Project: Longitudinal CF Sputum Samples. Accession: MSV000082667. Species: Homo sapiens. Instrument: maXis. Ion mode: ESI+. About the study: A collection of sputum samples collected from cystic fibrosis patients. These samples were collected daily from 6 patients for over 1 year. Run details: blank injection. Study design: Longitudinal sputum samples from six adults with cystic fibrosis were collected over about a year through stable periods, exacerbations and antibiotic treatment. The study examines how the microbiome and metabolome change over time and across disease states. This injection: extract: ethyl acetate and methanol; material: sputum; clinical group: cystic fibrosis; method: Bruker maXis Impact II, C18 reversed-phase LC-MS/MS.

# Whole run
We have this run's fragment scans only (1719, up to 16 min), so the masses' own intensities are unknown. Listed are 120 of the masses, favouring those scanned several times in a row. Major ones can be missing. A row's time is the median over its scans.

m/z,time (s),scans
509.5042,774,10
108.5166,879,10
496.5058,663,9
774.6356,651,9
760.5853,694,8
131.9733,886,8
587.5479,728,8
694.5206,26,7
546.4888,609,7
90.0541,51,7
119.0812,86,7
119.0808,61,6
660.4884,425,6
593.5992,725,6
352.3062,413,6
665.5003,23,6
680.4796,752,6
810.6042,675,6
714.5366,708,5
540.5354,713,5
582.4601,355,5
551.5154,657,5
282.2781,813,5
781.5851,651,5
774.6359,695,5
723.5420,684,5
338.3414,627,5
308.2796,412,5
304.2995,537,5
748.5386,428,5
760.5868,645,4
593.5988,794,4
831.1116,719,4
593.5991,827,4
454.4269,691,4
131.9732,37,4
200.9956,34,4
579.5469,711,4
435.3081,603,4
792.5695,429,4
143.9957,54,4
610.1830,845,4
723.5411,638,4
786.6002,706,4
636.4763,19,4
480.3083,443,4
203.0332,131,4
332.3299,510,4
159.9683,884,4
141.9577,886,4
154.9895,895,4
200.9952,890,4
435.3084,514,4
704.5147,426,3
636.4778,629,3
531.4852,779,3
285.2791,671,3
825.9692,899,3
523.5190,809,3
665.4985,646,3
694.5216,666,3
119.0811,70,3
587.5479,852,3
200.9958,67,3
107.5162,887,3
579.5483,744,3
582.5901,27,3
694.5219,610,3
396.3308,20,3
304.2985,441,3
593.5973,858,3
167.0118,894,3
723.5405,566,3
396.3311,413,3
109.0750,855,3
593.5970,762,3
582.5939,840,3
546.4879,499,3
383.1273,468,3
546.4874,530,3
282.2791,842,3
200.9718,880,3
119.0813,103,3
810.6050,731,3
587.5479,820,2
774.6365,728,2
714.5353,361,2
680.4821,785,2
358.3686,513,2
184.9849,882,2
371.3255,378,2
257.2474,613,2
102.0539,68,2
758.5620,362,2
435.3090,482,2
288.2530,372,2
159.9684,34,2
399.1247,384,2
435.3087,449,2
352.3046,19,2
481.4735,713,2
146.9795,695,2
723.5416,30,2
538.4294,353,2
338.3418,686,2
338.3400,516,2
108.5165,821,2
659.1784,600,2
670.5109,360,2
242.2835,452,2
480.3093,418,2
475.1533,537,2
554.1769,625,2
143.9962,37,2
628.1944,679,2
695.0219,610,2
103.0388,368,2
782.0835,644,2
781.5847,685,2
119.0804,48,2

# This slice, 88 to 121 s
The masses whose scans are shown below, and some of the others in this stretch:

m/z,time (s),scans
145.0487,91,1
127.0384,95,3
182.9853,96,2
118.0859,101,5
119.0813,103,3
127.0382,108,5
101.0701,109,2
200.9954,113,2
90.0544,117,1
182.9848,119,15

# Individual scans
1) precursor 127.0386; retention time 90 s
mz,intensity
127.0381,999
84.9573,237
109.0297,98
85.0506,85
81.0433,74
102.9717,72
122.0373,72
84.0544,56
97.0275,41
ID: Tentative composition C6H7O3+.

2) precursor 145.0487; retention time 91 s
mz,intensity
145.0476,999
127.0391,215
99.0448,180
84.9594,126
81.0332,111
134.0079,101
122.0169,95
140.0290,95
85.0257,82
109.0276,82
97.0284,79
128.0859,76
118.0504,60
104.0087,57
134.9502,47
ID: Losses from the precursor: H2O to 127.0391, 2 H2O to 109.0276, CH2O2 + H2O to 81.0332. Low-mass fragments fit 99.0448 C5H7O2+. No confident formula. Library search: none.

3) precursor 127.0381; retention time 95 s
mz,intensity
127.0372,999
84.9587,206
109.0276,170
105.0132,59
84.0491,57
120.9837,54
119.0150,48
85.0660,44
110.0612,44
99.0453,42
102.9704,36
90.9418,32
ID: Tentative composition C6H7O3+.

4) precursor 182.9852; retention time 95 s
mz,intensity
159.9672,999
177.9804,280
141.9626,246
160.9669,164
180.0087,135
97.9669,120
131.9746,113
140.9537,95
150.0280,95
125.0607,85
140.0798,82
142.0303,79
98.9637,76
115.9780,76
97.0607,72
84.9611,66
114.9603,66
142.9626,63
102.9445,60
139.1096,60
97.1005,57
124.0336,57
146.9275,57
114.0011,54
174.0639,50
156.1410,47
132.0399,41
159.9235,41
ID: Reads as inorganic or metal-containing ion.

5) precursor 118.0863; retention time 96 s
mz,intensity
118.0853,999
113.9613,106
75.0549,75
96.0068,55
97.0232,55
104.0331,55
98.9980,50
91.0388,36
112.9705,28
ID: Tentative composition C5H12NO2+.

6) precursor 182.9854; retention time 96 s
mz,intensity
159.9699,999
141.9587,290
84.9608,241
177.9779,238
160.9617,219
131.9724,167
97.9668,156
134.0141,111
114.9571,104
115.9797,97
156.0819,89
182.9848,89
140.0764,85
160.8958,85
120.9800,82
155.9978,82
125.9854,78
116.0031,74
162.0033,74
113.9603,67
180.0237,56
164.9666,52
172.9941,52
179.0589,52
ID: Reads as inorganic or metal-containing ion. This scan alone may not settle the call.

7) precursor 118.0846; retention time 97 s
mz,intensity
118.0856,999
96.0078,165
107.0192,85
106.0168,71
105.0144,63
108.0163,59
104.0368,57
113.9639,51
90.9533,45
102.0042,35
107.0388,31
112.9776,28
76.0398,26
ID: No confident formula. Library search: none.

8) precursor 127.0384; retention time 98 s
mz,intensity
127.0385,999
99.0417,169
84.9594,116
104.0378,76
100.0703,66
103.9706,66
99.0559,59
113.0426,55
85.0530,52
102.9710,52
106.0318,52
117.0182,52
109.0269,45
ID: Tentative composition C6H7O3+. This scan alone may not settle the call.

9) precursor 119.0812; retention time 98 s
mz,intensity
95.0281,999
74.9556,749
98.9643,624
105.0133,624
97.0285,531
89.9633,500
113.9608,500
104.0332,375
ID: Tentative composition C4H11N2O2+.

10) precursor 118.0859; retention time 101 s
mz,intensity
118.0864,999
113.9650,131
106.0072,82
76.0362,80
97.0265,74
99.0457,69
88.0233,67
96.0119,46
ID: Tentative composition C5H12NO2+. This scan alone may not settle the call.

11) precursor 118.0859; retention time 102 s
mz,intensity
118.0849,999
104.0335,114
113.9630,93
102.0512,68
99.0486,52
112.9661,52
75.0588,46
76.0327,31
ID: Tentative composition C5H12NO2+.

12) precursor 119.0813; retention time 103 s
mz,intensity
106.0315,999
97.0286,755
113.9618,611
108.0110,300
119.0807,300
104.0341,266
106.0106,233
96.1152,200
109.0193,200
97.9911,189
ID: Tentative composition C4H11N2O2+.

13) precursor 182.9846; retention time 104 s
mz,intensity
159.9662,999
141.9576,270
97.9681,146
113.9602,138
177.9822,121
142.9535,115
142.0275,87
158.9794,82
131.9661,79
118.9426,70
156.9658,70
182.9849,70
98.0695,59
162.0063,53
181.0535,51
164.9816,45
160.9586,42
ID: Reads as inorganic or metal-containing ion.

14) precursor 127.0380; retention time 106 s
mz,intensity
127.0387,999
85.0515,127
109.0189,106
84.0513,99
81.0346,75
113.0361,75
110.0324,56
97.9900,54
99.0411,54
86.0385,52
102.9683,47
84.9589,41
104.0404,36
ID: Tentative composition C6H7O3+. This scan alone may not settle the call.

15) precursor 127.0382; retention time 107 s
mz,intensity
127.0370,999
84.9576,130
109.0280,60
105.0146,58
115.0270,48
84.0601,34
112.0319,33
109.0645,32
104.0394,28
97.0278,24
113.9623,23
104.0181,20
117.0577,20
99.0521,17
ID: Losses from the precursor: H2O to 109.0280, CH2O to 97.0278. No confident formula. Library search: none.

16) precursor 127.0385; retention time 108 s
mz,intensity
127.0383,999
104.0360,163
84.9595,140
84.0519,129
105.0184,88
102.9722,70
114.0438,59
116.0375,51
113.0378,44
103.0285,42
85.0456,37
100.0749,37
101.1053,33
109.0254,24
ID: Tentative composition C6H7O3+. This scan alone may not settle the call.

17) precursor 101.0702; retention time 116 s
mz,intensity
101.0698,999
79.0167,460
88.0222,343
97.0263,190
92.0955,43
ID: Likely formula C4H8N2O ([M+H]+, ion C4H9N2O+).

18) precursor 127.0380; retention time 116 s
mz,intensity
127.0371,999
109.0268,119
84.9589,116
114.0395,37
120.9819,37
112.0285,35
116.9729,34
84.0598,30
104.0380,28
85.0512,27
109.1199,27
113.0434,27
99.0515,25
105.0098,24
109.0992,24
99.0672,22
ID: Tentative composition C6H7O3+. This scan alone may not settle the call.

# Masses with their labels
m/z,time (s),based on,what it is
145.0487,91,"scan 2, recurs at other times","unlabelled (perhaps background, or a peak's tail)"
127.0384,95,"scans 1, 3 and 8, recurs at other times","tentatively C6H7O3+ (perhaps background, or a peak's tail)"
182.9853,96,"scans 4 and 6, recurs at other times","probably an inorganic or metal-containing ion (perhaps background, or a peak's tail)"
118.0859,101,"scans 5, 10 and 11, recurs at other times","tentatively C5H12NO2+ (perhaps background, or a peak's tail)"
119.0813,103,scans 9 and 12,tentatively C4H11N2O2+
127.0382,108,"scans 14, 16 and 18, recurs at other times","tentatively C6H7O3+ (perhaps background, or a peak's tail)"
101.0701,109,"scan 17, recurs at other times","probably C4H8N2O [M+H]+ (perhaps background, or a peak's tail)"
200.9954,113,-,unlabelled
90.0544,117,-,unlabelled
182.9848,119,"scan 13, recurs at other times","probably an inorganic or metal-containing ion (perhaps background, or a peak's tail)"